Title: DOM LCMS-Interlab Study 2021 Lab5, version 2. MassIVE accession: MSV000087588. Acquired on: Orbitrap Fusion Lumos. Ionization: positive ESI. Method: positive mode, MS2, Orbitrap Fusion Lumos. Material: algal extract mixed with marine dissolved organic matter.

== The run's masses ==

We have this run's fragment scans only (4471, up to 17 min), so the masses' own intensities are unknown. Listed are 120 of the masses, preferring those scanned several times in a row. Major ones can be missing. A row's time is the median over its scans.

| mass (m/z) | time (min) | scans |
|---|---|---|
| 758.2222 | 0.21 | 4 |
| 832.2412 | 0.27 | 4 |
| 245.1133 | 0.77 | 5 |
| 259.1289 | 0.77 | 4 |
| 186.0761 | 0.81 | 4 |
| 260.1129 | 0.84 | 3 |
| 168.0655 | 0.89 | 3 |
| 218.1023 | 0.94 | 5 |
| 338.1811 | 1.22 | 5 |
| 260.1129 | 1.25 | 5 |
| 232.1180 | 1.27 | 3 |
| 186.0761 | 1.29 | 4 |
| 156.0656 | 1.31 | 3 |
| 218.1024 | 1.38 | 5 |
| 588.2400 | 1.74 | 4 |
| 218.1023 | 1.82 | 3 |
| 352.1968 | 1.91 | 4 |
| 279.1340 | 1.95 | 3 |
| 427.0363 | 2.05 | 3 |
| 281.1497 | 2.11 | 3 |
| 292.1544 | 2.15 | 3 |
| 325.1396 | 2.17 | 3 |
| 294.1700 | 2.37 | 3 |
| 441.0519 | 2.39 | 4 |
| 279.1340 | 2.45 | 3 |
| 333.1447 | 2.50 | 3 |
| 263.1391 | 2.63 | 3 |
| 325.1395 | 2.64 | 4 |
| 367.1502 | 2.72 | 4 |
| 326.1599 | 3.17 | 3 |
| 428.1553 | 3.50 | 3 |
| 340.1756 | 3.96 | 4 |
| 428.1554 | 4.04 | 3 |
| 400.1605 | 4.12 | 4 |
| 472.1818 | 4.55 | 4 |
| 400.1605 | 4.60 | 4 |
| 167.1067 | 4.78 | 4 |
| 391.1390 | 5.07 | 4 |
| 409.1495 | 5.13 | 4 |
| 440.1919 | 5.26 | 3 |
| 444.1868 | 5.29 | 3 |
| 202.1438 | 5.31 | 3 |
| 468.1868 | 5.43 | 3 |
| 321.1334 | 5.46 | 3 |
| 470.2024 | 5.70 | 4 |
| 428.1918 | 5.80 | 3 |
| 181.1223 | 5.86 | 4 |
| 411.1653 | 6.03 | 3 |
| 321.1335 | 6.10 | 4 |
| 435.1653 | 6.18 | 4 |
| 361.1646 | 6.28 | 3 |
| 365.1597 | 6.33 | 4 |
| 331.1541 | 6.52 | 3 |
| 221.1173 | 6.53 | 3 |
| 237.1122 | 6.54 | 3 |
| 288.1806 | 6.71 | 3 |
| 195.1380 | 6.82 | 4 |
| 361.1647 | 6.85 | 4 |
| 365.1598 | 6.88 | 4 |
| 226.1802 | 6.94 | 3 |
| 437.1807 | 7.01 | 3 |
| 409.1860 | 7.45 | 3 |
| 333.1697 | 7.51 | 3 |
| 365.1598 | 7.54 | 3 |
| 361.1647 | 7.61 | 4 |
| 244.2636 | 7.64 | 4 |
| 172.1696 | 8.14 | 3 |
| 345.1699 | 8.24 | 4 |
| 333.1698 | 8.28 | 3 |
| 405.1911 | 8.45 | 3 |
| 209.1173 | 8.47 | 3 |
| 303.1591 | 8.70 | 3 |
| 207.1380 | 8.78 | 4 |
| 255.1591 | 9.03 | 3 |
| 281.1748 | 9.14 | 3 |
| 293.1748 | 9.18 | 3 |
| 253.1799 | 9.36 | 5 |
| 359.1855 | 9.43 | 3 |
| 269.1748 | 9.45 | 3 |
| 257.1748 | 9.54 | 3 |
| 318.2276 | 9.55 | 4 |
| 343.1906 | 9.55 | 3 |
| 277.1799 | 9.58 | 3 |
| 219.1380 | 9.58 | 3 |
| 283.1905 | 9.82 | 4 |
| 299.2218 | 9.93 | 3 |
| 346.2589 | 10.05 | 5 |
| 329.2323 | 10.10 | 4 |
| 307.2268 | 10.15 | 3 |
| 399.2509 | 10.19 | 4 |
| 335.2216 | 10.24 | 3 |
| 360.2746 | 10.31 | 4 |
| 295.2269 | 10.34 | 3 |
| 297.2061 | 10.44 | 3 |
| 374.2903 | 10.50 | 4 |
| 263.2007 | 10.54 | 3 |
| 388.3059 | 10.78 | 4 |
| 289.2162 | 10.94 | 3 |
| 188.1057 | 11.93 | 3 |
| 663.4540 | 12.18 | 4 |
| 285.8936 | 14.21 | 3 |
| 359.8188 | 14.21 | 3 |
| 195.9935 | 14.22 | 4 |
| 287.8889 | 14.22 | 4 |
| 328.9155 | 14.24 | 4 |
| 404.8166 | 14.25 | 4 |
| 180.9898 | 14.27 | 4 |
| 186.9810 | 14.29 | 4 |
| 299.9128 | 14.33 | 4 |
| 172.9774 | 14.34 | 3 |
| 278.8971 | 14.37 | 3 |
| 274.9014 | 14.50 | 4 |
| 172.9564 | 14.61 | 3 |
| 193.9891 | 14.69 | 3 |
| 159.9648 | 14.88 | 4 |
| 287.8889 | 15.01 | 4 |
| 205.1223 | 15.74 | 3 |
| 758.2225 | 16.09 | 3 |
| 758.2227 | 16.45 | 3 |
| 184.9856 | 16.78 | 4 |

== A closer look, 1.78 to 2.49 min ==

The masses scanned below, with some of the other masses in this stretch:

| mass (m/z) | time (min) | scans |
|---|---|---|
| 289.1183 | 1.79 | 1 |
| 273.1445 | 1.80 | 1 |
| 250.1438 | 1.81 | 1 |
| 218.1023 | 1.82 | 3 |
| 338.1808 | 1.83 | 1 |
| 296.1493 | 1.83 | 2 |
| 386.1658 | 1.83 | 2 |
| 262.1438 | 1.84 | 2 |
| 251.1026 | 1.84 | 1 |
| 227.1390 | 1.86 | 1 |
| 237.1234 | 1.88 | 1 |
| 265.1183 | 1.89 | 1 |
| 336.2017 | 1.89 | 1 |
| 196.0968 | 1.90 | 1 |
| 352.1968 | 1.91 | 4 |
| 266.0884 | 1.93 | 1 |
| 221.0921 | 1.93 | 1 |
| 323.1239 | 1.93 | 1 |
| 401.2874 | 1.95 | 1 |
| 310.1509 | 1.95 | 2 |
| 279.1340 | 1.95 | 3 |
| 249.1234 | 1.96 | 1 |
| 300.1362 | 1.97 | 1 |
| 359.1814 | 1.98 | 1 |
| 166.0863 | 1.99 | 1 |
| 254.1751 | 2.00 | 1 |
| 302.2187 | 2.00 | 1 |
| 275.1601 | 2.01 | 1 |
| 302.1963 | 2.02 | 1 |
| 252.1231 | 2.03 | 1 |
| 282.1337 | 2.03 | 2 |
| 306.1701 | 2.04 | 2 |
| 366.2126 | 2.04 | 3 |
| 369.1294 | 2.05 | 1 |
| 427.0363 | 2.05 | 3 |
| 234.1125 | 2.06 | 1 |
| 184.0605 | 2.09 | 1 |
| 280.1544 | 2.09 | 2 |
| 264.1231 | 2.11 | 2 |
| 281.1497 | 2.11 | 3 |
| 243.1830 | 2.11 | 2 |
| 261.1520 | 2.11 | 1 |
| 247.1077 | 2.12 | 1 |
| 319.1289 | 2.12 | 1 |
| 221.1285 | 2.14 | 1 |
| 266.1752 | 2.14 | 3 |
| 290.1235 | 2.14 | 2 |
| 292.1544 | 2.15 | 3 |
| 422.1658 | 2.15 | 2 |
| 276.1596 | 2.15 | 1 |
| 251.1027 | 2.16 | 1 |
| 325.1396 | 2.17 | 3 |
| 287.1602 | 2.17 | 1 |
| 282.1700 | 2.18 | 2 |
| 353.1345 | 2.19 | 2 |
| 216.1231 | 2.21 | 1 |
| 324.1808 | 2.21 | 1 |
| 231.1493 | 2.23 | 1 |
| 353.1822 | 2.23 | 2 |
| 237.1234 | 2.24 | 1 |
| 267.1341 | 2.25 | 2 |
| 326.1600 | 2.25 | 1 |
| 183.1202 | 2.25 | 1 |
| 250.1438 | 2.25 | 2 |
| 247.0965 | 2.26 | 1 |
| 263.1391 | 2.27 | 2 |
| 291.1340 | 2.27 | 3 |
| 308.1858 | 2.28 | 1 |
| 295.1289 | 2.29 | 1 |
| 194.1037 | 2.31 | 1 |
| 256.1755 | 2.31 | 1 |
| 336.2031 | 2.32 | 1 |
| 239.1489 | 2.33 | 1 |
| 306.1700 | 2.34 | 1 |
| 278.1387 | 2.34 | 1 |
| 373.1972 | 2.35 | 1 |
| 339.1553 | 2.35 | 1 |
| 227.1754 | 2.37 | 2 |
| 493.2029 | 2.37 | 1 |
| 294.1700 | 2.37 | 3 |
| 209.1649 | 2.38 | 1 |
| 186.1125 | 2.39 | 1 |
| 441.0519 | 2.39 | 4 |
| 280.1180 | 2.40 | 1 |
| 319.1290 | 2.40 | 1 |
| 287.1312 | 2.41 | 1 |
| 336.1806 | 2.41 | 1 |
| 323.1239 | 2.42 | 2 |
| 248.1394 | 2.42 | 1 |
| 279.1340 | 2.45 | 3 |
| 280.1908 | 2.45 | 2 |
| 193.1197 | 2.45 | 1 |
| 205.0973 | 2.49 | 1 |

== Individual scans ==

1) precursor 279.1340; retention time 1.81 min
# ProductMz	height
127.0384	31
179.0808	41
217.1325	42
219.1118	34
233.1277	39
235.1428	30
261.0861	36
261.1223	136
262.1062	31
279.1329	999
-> Ion C14H19N2O4+, likely [M+H]+ of C14H18N2O4; structure open. Confidence 0.81.
Fragment ions:
- 127.0384 C6H7O3+ (loss of C8H12N2O)
- 179.0808 C9H11N2O2+ (loss of C5H8O2)
- 217.1325 C13H17N2O+ (loss of CH2O3)
- 219.1118 C12H15N2O2+ (loss of C2H4O2)
- 233.1277 C13H17N2O2+ (loss of CH2O2)
- 235.1428 C13H19N2O2+ (loss of CO2)
- 261.1223 C14H17N2O3+ (loss of H2O)
- 262.1062 C14H16NO4+ (loss of NH3)
- 279.1329 C14H19N2O4+ (precursor)

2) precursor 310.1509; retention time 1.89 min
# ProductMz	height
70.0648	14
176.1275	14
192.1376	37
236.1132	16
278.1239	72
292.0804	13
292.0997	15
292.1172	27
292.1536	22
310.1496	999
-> Reads as metal adduct ion. Confidence 0.56.

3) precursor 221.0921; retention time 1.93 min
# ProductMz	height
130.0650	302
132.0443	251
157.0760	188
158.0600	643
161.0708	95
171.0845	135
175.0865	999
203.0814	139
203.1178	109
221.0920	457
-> Ion formula C11H13N2O3+; adduct and structure open. Confidence 1.00.
Fragment ions:
- 130.0650 C9H8N+ (loss of C2H5NO3)
- 132.0443 C8H6NO+ (loss of C3H7NO2)
- 157.0760 C10H9N2+ (loss of CH2O2 + H2O)
- 158.0600 C10H8NO+ (loss of CH5NO2)
- 161.0708 C9H9N2O+ (loss of C2H4O2)
- 175.0865 C10H11N2O+ (loss of CH2O2)
- 203.0814 C11H11N2O2+ (loss of H2O)
- 221.0920 C11H13N2O3+ (precursor)

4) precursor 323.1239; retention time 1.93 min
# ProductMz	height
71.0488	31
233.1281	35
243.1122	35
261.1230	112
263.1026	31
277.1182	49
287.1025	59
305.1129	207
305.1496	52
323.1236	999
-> Ion formula C15H19N2O6+; adduct and structure open. Confidence 0.99.
Fragment ions:
- 71.0488 C4H7O+
- 233.1281 C13H17N2O2+ (loss of C2H2O4)
- 243.1122 C14H15N2O2+ (loss of CH4O4)
- 261.1230 C14H17N2O3+ (loss of CH2O3)
- 263.1026 C13H15N2O4+ (loss of C2H4O2)
- 277.1182 C14H17N2O4+ (loss of CH2O2)
- 287.1025 C15H15N2O4+ (loss of 2 H2O)
- 305.1129 C15H17N2O5+ (loss of H2O)
- 323.1236 C15H19N2O6+ (precursor)

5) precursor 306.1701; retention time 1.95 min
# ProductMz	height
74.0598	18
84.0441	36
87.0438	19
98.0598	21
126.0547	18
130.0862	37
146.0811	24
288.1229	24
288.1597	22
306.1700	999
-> Ion formula C17H24NO4+; adduct and structure open. Confidence 0.93.
Fragment ions:
- 74.0598 C3H8NO+
- 84.0441 C4H6NO+
- 87.0438 C4H7O2+
- 98.0598 C5H8NO+
- 126.0547 C6H8NO2+ (loss of C11H16O2)
- 130.0862 C6H12NO2+ (loss of C11H12O2)
- 146.0811 C6H12NO3+ (loss of C11H12O)
- 288.1597 C17H22NO3+ (loss of H2O)
- 306.1700 C17H24NO4+ (precursor)

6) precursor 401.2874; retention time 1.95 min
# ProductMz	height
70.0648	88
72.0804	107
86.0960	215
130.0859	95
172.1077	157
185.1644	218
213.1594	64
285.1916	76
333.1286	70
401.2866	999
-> Ion C18H37N6O4+, likely [M+H]+ of C18H36N6O4; structure open. Confidence 0.98. Class: Polypeptides.
Fragment ions:
- 70.0648 C4H8N+
- 72.0804 C4H10N+
- 86.0960 C5H12N+
- 130.0859 C6H12NO2+
- 172.1077 C7H14N3O2+
- 185.1644 C10H21N2O+
- 213.1594 C11H21N2O2+ (loss of C7H16N4O2)
- 285.1916 C13H25N4O3+ (loss of C5H12N2O)
- 401.2866 C18H37N6O4+ (precursor)

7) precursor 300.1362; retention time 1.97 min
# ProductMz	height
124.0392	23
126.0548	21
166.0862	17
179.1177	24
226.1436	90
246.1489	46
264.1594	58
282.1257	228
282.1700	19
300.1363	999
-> Ion formula C15H23ClNO3+; adduct and structure open. Confidence 0.91.
Fragment ions:
- 124.0392 C6H6NO2+ (loss of C9H17ClO)
- 126.0548 C6H8NO2+ (loss of C9H15ClO)
- 166.0862 C9H12NO2+ (loss of C6H11ClO)
- 226.1436 C12H20NO3+ (loss of C3H3Cl)
- 246.1489 C15H20NO2+
- 264.1594 C15H22NO3+ (loss of HCl)
- 282.1257 C15H21ClNO2+ (loss of H2O)
- 300.1363 C15H23ClNO3+ (precursor)

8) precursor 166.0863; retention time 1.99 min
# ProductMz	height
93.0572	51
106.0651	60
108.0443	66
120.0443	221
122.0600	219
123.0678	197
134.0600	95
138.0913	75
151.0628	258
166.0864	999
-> Ion C9H12NO2+, likely [M+H]+ of C9H11NO2; structure open. Confidence 0.78.
Fragment ions:
- 93.0572 C6H7N+•
- 106.0651 C7H8N+ (loss of C2H4O2)
- 108.0443 C6H6NO+ (loss of C3H6O)
- 120.0443 C7H6NO+ (loss of C2H6O)
- 122.0600 C7H8NO+ (loss of C2H4O)
- 123.0678 C7H9NO+•
- 134.0600 C8H8NO+ (loss of CH4O)
- 138.0913 C8H12NO+ (loss of CO)
- 151.0628 C8H9NO2+•
- 166.0864 C9H12NO2+ (precursor)

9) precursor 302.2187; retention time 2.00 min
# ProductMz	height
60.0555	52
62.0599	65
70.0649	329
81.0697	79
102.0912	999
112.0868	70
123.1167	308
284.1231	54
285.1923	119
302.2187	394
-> Ion C13H28N5O3+, likely [M+H]+ of C13H27N5O3; structure open. Confidence 0.96. Class: Carboxylic acids and derivatives.
Fragment ions:
- 62.0599 C2H8NO+
- 70.0649 C4H8N+
- 81.0697 C6H9+
- 102.0912 C5H12NO+
- 112.0868 C5H10N3+ (loss of C8H18N2O3)
- 123.1167 C9H15+ (loss of C4H13N5O3)
- 285.1923 C13H25N4O3+ (loss of NH3)
- 302.2187 C13H28N5O3+ (precursor)

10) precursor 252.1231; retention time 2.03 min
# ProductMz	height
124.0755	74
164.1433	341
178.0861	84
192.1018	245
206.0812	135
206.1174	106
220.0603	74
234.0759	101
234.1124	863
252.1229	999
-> Ion formula C13H18NO4+; adduct and structure open. Confidence 1.00.
Fragment ions:
- 124.0755 C7H10NO+ (loss of C6H8O3)
- 164.1433 C11H18N+ (loss of C2O4)
- 178.0861 C10H12NO2+ (loss of C3H6O2)
- 192.1018 C11H14NO2+ (loss of C2H4O2)
- 206.0812 C11H12NO3+ (loss of C2H6O)
- 206.1174 C12H16NO2+ (loss of CH2O2)
- 234.1124 C13H16NO3+ (loss of H2O)
- 252.1229 C13H18NO4+ (precursor)

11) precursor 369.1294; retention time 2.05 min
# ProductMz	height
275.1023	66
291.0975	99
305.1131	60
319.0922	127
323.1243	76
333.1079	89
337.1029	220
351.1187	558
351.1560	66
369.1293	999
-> Ion C16H21N2O8+, likely [M+H]+ of C16H20N2O8; structure open. Confidence 0.83.
Fragment ions:
- 275.1023 C14H15N2O4+ (loss of C2H6O4)
- 291.0975 C14H15N2O5+ (loss of C2H6O3)
- 305.1131 C15H17N2O5+ (loss of CH2O2 + H2O)
- 319.0922 C15H15N2O6+
- 333.1079 C16H17N2O6+ (loss of 2 H2O)
- 337.1029 C15H17N2O7+ (loss of CH4O)
- 351.1187 C16H19N2O7+ (loss of H2O)
- 369.1293 C16H21N2O8+ (precursor)

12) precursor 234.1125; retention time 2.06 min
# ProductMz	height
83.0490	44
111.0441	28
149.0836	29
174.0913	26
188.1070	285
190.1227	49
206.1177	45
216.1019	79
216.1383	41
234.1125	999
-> Ion formula C13H16NO3+; adduct and structure open. Confidence 1.00.
Fragment ions:
- 83.0490 C5H7O+ (loss of C8H9NO2)
- 111.0441 C6H7O2+ (loss of C7H9NO)
- 149.0836 C9H11NO+•
- 174.0913 C11H12NO+ (loss of C2H4O2)
- 188.1070 C12H14NO+ (loss of CH2O2)
- 190.1227 C12H16NO+ (loss of CO2)
- 206.1177 C12H16NO2+ (loss of CO)
- 216.1019 C13H14NO2+ (loss of H2O)
- 234.1125 C13H16NO3+ (precursor)

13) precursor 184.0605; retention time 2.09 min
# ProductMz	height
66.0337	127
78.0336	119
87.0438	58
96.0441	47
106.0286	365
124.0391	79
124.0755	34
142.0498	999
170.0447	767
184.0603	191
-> Ion C8H10NO4+, likely [M+H]+ of C8H9NO4; structure open. Confidence 0.98. Class: Pyridines and derivatives.
Fragment ions:
- 66.0337 C4H4N+ (loss of C4H6O4)
- 78.0336 C5H4N+ (loss of C3H6O4)
- 87.0438 C4H7O2+ (loss of C4H3NO2)
- 96.0441 C5H6NO+ (loss of C3H4O3)
- 106.0286 C6H4NO+ (loss of C2H6O3)
- 124.0391 C6H6NO2+ (loss of C2H4O2)
- 142.0498 C6H8NO3+ (loss of C2H2O)
- 170.0447 C7H8NO4+ (loss of CH2)
- 184.0603 C8H10NO4+ (precursor)
Structure candidates for C8H9NO4 [M+H]+, most likely first:
- methyl 5-(dihydroxymethyl)pyridine-2-carboxylate, COC(=O)c1ccc(C(O)O)cn1 0.16
- other 0.84

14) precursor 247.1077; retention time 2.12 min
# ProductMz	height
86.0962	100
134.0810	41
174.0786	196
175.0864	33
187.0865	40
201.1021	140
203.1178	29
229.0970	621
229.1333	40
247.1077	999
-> Ion formula C13H15N2O3+; adduct and structure open. Confidence 1.00.
Fragment ions:
- 174.0786 C10H10N2O+•
- 175.0864 C10H11N2O+ (loss of C3H4O2)
- 187.0865 C11H11N2O+ (loss of C2H4O2)
- 201.1021 C12H13N2O+ (loss of CH2O2)
- 203.1178 C12H15N2O+ (loss of CO2)
- 229.0970 C13H13N2O2+ (loss of H2O)
- 247.1077 C13H15N2O3+ (precursor)

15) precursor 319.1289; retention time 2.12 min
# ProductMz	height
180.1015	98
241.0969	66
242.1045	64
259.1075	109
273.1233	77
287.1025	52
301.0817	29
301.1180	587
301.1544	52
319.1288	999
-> Ion formula C16H19N2O5+; adduct and structure open. Confidence 1.00.
Fragment ions:
- 180.1015 C10H14NO2+ (loss of C6H5NO3)
- 241.0969 C14H13N2O2+ (loss of C2H6O3)
- 242.1045 C14H14N2O2+•
- 259.1075 C14H15N2O3+ (loss of C2H4O2)
- 273.1233 C15H17N2O3+ (loss of CH2O2)
- 287.1025 C15H15N2O4+ (loss of CH4O)
- 301.1180 C16H17N2O4+ (loss of H2O)
- 319.1288 C16H19N2O5+ (precursor)

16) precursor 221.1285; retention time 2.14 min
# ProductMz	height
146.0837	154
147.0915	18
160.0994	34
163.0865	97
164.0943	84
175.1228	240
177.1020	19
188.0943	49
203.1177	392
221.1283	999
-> Ion formula C12H17N2O2+; adduct and structure open. Confidence 1.00.
Fragment ions:
- 146.0837 C9H10N2+•
- 147.0915 C9H11N2+ (loss of C3H6O2)
- 163.0865 C9H11N2O+ (loss of C3H6O)
- 164.0943 C9H12N2O+•
- 175.1228 C11H15N2+ (loss of CH2O2)
- 177.1020 C10H13N2O+ (loss of C2H4O)
- 188.0943 C11H12N2O+•
- 203.1177 C12H15N2O+ (loss of H2O)
- 221.1283 C12H17N2O2+ (precursor)

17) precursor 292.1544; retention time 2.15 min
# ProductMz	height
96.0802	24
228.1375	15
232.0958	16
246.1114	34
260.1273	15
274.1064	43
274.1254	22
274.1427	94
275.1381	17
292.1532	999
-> Ion formula C16H22NO4+; adduct and structure open. Confidence 0.98.
Fragment ions:
- 96.0802 C6H10N+ (loss of C10H12O4)
- 228.1375 C15H18NO+ (loss of CH2O2 + H2O)
- 232.0958 C13H14NO3+ (loss of C3H8O)
- 246.1114 C14H16NO3+ (loss of C2H6O)
- 260.1273 C15H18NO3+ (loss of CH4O)
- 274.1427 C16H20NO3+ (loss of H2O)
- 292.1532 C16H22NO4+ (precursor)
Structure candidates for C16H21NO4 [M+H]+, most likely first:
- O=C1CC2CC3C(=O)C4(O)N5CCCC13C4(C2)C(O)CC5 0.19
- other 0.81

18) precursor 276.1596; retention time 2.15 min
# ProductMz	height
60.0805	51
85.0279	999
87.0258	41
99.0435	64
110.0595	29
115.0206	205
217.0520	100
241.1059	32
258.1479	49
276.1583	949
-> Ion formula probably C16H22NO3+. Confidence 0.81.
Fragment ions:
- 60.0805 C3H10N+
- 85.0279 C4H5O2+ (loss of C12H17NO)
- 99.0435 C5H7O2+ (loss of C11H15NO)
- 258.1479 C16H20NO2+ (loss of H2O)
- 276.1583 C16H22NO3+ (precursor)

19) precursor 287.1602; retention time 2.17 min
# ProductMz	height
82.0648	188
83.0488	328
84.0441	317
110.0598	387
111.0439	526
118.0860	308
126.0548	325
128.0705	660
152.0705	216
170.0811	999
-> Ion formula C13H23N2O5+; adduct and structure open. Confidence 0.98.
Fragment ions:
- 82.0648 C5H8N+
- 83.0488 C5H7O+
- 84.0441 C4H6NO+
- 110.0598 C6H8NO+ (loss of C7H15NO4)
- 111.0439 C6H7O2+ (loss of C7H16N2O3)
- 118.0860 C5H12NO2+ (loss of C8H11NO3)
- 126.0548 C6H8NO2+ (loss of C7H15NO3)
- 128.0705 C6H10NO2+ (loss of C7H13NO3)
- 152.0705 C8H10NO2+ (loss of C5H13NO3)
- 170.0811 C8H12NO3+ (loss of C5H11NO2)

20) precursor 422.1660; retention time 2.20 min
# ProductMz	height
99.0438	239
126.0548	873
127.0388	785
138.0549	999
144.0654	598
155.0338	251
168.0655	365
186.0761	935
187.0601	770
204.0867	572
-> Ion formula C17H28NO11+; adduct and structure open. Confidence 1.00.
Fragment ions:
- 99.0438 C5H7O2+
- 126.0548 C6H8NO2+
- 127.0388 C6H7O3+
- 138.0549 C7H8NO2+
- 144.0654 C6H10NO3+
- 155.0338 C7H7O4+
- 168.0655 C8H10NO3+
- 186.0761 C8H12NO4+
- 187.0601 C8H11O5+
- 204.0867 C8H14NO5+

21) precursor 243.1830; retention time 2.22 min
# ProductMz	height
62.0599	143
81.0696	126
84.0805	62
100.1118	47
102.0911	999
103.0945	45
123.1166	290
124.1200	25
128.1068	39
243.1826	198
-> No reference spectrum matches. No confident formula. Small ions: 123.1166 C9H15+, 102.0911 C5H12NO+, 84.0805 C5H10N+, 81.0696 C6H9+, 62.0599 C2H8NO+.

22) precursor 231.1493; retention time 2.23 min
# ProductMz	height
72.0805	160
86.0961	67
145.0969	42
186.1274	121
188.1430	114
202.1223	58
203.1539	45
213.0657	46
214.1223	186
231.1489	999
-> Ion formula C14H19N2O+; adduct and structure open. Confidence 0.95.
Fragment ions:
- 72.0805 C4H10N+ (loss of C10H9NO)
- 86.0961 C5H12N+ (loss of C9H7NO)
- 186.1274 C13H16N+ (loss of CH3NO)
- 188.1430 C13H18N+ (loss of HNCO)
- 202.1223 C13H16NO+ (loss of CH3N)
- 203.1539 C13H19N2+ (loss of CO)
- 214.1223 C14H16NO+ (loss of NH3)
- 231.1489 C14H19N2O+ (precursor)

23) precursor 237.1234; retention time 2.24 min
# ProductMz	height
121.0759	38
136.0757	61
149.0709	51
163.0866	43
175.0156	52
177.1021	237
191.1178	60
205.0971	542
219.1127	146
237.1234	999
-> Ion formula C12H17N2O3+; adduct and structure open. Confidence 0.99.
Fragment ions:
- 121.0759 C7H9N2+ (loss of C5H8O3)
- 136.0757 C8H10NO+ (loss of C4H7NO2)
- 149.0709 C8H9N2O+ (loss of C4H8O2)
- 163.0866 C9H11N2O+ (loss of C3H6O2)
- 177.1021 C10H13N2O+ (loss of C2H4O2)
- 191.1178 C11H15N2O+ (loss of CH2O2)
- 205.0971 C11H13N2O2+ (loss of CH4O)
- 219.1127 C12H15N2O2+ (loss of H2O)
- 237.1234 C12H17N2O3+ (precursor)

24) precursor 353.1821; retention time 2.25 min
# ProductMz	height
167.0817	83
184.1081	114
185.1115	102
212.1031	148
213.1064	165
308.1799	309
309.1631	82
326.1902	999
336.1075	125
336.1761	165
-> Ion formula C16H25N4O5+; adduct and structure open. A better scan would help confirm this. Much of the strong signal is not assigned to this ion.

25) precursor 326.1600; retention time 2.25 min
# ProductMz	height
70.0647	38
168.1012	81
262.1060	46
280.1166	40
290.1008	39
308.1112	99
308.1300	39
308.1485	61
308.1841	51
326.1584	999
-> Ion formula probably C16H24NO6+. Confidence 0.88.
Fragment ions:
- 70.0647 C4H8N+
- 168.1012 C9H14NO2+ (loss of C7H10O4)
- 262.1060 C14H16NO4+
- 280.1166 C14H18NO5+ (loss of C2H6O)
- 308.1485 C16H22NO5+ (loss of H2O)
- 326.1584 C16H24NO6+ (precursor)

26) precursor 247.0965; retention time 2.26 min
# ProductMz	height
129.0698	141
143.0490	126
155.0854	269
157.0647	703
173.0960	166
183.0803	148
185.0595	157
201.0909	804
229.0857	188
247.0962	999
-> Ion formula C14H15O4+; adduct and structure open. Confidence 1.00.
Fragment ions:
- 129.0698 C10H9+ (loss of C4H6O4)
- 143.0490 C10H7O+ (loss of C4H8O3)
- 155.0854 C12H11+ (loss of C2H4O4)
- 157.0647 C11H9O+ (loss of C3H6O3)
- 173.0960 C12H13O+ (loss of C2H2O3)
- 183.0803 C13H11O+ (loss of CH2O2 + H2O)
- 185.0595 C12H9O2+ (loss of C2H6O2)
- 201.0909 C13H13O2+ (loss of CH2O2)
- 229.0857 C14H13O3+ (loss of H2O)
- 247.0962 C14H15O4+ (precursor)

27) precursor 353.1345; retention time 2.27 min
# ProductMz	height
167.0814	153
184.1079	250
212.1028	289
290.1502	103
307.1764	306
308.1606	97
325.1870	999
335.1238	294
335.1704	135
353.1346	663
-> Ion formula probably C16H21N2O7+. A better scan would help confirm this.

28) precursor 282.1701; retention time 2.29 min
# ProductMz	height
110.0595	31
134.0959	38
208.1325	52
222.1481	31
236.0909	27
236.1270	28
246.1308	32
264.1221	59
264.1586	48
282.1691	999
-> Ion formula C15H24NO4+; adduct and structure open. Confidence 0.98.
Fragment ions:
- 110.0595 C6H8NO+ (loss of C9H16O3)
- 134.0959 C9H12N+ (loss of C6H12O4)
- 208.1325 C12H18NO2+ (loss of C3H6O2)
- 222.1481 C13H20NO2+ (loss of C2H4O2)
- 236.1270 C13H18NO3+ (loss of C2H6O)
- 264.1586 C15H22NO3+ (loss of H2O)
- 282.1691 C15H24NO4+ (precursor)

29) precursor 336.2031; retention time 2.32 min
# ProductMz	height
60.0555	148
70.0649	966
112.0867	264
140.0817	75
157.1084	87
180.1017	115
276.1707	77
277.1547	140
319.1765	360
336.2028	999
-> Ion C16H26N5O3+, likely [M+H]+ of C16H25N5O3; structure open. Confidence 0.99. Class: Carboxylic acids and derivatives.
Fragment ions:
- 70.0649 C4H8N+
- 112.0867 C5H10N3+
- 140.0817 C6H10N3O+ (loss of C10H16N2O2)
- 157.1084 C6H13N4O+ (loss of C10H13NO2)
- 180.1017 C10H14NO2+ (loss of C6H12N4O)
- 276.1707 C15H22N3O2+ (loss of CH4N2O)
- 277.1547 C15H21N2O3+ (loss of CH5N3)
- 319.1765 C16H23N4O3+ (loss of NH3)
- 336.2028 C16H26N5O3+ (precursor)

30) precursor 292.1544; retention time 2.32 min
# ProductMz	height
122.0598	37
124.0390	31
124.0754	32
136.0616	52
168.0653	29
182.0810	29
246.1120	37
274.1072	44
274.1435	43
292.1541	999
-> Ion C16H22NO4+, likely [M+H]+ of C16H21NO4; structure open. Confidence 0.80.
Fragment ions:
- 122.0598 C7H8NO+ (loss of C9H14O3)
- 124.0390 C6H6NO2+ (loss of C10H16O2)
- 124.0754 C7H10NO+ (loss of C9H12O3)
- 168.0653 C8H10NO3+ (loss of C8H12O)
- 182.0810 C9H12NO3+ (loss of C7H10O)
- 246.1120 C14H16NO3+ (loss of C2H6O)
- 274.1435 C16H20NO3+ (loss of H2O)
- 292.1541 C16H22NO4+ (precursor)

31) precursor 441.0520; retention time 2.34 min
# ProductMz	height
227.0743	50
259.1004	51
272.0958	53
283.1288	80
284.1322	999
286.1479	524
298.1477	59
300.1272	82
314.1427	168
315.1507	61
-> Reads as calcium adduct ion (CaC17H21O9S+). Confidence 0.51.

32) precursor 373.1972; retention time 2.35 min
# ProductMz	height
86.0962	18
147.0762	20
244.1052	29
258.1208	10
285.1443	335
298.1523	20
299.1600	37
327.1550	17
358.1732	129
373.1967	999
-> Ion C17H29N2O7+, likely [M+H]+ of C17H28N2O7; structure open. Confidence 0.94.
Fragment ions:
- 86.0962 C5H12N+
- 147.0762 C5H11N2O3+
- 285.1443 C13H21N2O5+ (loss of C4H8O2)
- 299.1600 C14H23N2O5+ (loss of C3H6O2)
- 327.1550 C15H23N2O6+ (loss of C2H6O)
- 358.1732 C16H26N2O7+•
- 373.1967 C17H29N2O7+ (precursor)

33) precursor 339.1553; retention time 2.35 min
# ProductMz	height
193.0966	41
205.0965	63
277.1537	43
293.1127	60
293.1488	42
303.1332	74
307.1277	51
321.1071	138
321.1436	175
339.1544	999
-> Ion formula C16H23N2O6+; adduct and structure open. This ion alone may not settle the call. Confidence 0.97.
Fragment ions:
- 193.0966 C10H13N2O2+ (loss of C6H10O4)
- 205.0965 C11H13N2O2+ (loss of C5H10O4)
- 277.1537 C15H21N2O3+ (loss of CH2O3)
- 293.1127 C14H17N2O5+ (loss of C2H6O)
- 293.1488 C15H21N2O4+ (loss of CH2O2)
- 303.1332 C16H19N2O4+ (loss of 2 H2O)
- 307.1277 C15H19N2O5+ (loss of CH4O)
- 321.1436 C16H21N2O5+ (loss of H2O)
- 339.1544 C16H23N2O6+ (precursor)

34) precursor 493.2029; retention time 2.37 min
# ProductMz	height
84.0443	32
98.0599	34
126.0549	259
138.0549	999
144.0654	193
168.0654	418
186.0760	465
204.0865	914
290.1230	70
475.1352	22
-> Ion C20H33N2O12+, likely [M+H]+ of C20H32N2O12; structure open. Confidence 0.93. Class: Organooxygen compounds.
Fragment ions:
- 126.0549 C6H8NO2+
- 138.0549 C7H8NO2+
- 144.0654 C6H10NO3+
- 168.0654 C8H10NO3+
- 186.0760 C8H12NO4+
- 204.0865 C8H14NO5+
- 290.1230 C12H20NO7+

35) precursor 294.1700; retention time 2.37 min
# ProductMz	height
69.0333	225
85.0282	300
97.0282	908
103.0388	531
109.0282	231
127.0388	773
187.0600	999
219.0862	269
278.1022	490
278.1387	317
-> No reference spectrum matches. No confident formula. Small ions: 127.0388 C6H7O3+, 109.0282 C6H5O2+, 103.0388 C4H7O3+, 97.0282 C5H5O2+, 85.0282 C4H5O2+, 69.0333 C4H5O+.

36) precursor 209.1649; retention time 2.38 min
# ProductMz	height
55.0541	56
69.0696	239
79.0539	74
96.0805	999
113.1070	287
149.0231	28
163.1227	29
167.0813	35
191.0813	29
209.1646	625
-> Ion formula C12H21N2O+; adduct and structure open. Confidence 0.99.
Fragment ions:
- 55.0541 C4H7+ (loss of C8H14N2O)
- 69.0696 C5H9+ (loss of C7H12N2O)
- 79.0539 C6H7+ (loss of C6H14N2O)
- 96.0805 C6H10N+ (loss of C6H11NO)
- 113.1070 C6H13N2+ (loss of C6H8O)
- 209.1646 C12H21N2O+ (precursor)
Structure candidates for C12H20N2O [M+H]+, most likely first:
- 1-(3,4,5,6-tetrahydro-2H-azepin-7-yl)azepan-2-one, O=C1CCCCCN1C1=NCCCCC1 0.12
- other 0.88

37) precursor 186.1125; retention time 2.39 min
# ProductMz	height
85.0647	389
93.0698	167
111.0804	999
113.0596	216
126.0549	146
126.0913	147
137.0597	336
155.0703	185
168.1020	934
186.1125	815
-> Ion formula C9H16NO3+; adduct and structure open. Confidence 1.00.
Fragment ions:
- 85.0647 C5H9O+ (loss of C4H7NO2)
- 93.0698 C7H9+ (loss of C2H7NO3)
- 111.0804 C7H11O+ (loss of C2H5NO2)
- 113.0596 C6H9O2+ (loss of C3H7NO)
- 126.0549 C6H8NO2+ (loss of C3H8O)
- 126.0913 C7H12NO+ (loss of C2H4O2)
- 137.0597 C8H9O2+
- 155.0703 C8H11O3+ (loss of CH5N)
- 168.1020 C9H14NO2+ (loss of H2O)
- 186.1125 C9H16NO3+ (precursor)

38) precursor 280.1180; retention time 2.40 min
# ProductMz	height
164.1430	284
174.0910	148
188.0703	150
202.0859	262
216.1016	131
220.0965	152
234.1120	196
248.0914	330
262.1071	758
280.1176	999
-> Ion formula C14H18NO5+; adduct and structure open. Confidence 1.00.
Fragment ions:
- 164.1430 C11H18N+ (loss of C3O5)
- 174.0910 C11H12NO+ (loss of C3H6O4)
- 188.0703 C11H10NO2+ (loss of C3H8O3)
- 202.0859 C12H12NO2+ (loss of C2H6O3)
- 216.1016 C13H14NO2+ (loss of CH2O2 + H2O)
- 220.0965 C12H14NO3+ (loss of C2H4O2)
- 234.1120 C13H16NO3+ (loss of CH2O2)
- 248.0914 C13H14NO4+ (loss of CH4O)
- 262.1071 C14H16NO4+ (loss of H2O)
- 280.1176 C14H18NO5+ (precursor)

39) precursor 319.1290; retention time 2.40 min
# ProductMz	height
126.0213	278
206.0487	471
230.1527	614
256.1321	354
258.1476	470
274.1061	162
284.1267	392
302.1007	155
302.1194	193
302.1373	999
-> Ion formula probably C16H19N2O5+. This ion alone may not settle the call. Much of the strong signal is not assigned to this ion.

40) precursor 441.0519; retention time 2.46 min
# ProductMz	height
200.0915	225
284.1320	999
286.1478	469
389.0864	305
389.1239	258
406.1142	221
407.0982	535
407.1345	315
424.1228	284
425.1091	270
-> Reads as calcium adduct ion (CaC17H21O9S+). Confidence 0.53.

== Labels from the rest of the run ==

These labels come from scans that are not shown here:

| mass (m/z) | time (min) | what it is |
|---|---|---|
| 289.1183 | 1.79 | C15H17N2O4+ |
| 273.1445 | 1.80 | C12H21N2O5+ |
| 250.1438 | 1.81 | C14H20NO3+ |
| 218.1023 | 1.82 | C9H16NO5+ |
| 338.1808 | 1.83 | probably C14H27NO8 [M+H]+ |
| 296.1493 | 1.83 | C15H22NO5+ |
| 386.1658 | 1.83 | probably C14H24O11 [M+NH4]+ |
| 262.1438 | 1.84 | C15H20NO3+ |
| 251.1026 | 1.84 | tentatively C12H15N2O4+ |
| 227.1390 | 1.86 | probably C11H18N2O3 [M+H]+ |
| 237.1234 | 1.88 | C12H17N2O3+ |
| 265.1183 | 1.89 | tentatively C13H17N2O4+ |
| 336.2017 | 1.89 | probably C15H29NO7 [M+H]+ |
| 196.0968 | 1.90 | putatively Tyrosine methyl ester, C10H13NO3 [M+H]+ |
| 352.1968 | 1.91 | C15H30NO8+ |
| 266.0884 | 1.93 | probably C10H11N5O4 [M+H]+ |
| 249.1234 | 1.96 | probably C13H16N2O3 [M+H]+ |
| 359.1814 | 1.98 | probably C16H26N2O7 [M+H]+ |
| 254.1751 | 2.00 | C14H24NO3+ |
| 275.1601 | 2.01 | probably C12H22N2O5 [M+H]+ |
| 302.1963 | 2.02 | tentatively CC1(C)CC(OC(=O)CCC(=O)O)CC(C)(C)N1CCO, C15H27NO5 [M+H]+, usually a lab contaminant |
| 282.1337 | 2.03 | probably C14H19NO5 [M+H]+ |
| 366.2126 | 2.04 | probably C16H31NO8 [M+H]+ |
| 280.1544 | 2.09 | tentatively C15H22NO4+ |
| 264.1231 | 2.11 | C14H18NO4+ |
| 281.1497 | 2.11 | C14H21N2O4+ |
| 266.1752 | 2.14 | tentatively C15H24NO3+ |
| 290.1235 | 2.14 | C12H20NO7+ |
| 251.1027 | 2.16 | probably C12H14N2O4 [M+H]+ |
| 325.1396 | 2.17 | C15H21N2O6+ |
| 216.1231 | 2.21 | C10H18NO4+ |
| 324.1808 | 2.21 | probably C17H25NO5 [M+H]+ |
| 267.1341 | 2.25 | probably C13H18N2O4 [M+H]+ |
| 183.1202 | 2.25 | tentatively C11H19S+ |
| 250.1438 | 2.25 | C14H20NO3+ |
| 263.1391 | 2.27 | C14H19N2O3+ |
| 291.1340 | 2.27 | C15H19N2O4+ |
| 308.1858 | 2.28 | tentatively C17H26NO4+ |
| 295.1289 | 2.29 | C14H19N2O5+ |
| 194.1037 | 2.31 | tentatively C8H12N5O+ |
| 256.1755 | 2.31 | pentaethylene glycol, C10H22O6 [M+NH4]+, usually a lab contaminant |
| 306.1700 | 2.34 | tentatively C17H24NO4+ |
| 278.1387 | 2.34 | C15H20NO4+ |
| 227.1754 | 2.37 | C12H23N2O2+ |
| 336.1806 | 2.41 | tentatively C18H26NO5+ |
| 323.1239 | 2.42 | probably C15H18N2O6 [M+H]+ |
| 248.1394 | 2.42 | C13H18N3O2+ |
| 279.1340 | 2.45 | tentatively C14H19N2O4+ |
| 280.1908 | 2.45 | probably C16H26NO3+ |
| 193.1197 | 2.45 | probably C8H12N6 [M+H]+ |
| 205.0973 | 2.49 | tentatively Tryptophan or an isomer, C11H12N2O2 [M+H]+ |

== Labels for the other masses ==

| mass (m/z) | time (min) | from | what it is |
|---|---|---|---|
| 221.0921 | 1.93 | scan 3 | C11H13N2O3+ |
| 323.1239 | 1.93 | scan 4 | C15H19N2O6+ |
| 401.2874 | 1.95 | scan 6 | probably C18H36N6O4 [M+H]+ |
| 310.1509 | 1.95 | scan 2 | probably a metal adduct ion |
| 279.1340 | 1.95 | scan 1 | probably C14H18N2O4 [M+H]+ |
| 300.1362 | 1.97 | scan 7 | C15H23ClNO3+ |
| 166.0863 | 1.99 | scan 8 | probably C9H11NO2 [M+H]+ |
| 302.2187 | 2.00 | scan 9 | probably C13H27N5O3 [M+H]+ |
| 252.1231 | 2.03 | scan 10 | C13H18NO4+ |
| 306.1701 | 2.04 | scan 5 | C17H24NO4+ |
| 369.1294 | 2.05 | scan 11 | probably C16H20N2O8 [M+H]+ |
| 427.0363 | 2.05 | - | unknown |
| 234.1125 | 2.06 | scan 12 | C13H16NO3+ |
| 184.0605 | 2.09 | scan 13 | probably C8H9NO4 [M+H]+ |
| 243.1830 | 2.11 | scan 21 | unknown |
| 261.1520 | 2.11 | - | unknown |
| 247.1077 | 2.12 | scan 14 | C13H15N2O3+ |
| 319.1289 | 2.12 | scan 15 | C16H19N2O5+ |
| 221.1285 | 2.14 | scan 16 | C12H17N2O2+ |
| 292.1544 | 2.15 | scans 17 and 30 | probably C16H21NO4 [M+H]+ |
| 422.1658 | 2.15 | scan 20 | C17H28NO11+ |
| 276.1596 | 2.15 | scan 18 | tentatively C16H22NO3+ |
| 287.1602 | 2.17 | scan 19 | C13H23N2O5+ |
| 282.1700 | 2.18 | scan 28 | C15H24NO4+ |
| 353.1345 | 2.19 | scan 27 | tentatively C16H21N2O7+ |
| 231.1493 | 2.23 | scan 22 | C14H19N2O+ |
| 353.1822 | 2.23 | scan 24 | probably C16H25N4O5+ (the spectrum may be mixed) |
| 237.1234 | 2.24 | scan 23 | C12H17N2O3+ |
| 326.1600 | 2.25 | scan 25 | tentatively C16H24NO6+ |
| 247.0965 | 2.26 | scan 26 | C14H15O4+ |
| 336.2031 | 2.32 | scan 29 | probably C16H25N5O3 [M+H]+ |
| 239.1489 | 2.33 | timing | probably [M+H]+ of the molecule that gives 256.1755 (pentaethylene glycol), usually a lab contaminant |
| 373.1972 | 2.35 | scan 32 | probably C17H28N2O7 [M+H]+ |
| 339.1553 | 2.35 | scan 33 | probably C16H23N2O6+ |
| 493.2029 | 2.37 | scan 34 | probably C20H32N2O12 [M+H]+ |
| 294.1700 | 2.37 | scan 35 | unknown |
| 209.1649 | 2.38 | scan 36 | C12H21N2O+ |
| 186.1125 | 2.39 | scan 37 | C9H16NO3+ |
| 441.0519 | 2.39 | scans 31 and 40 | probably a calcium adduct ion |
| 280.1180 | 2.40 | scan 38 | C14H18NO5+ |
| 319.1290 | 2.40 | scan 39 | tentatively C16H19N2O5+ (the spectrum may be mixed) |
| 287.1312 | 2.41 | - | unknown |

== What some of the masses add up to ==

- At 2.31 min, 2 masses probably come from one molecule, pentaethylene glycol (C10H22O6), usually a lab contaminant: 256.1755 [M+NH4]+ and 239.1489 [M+H]+.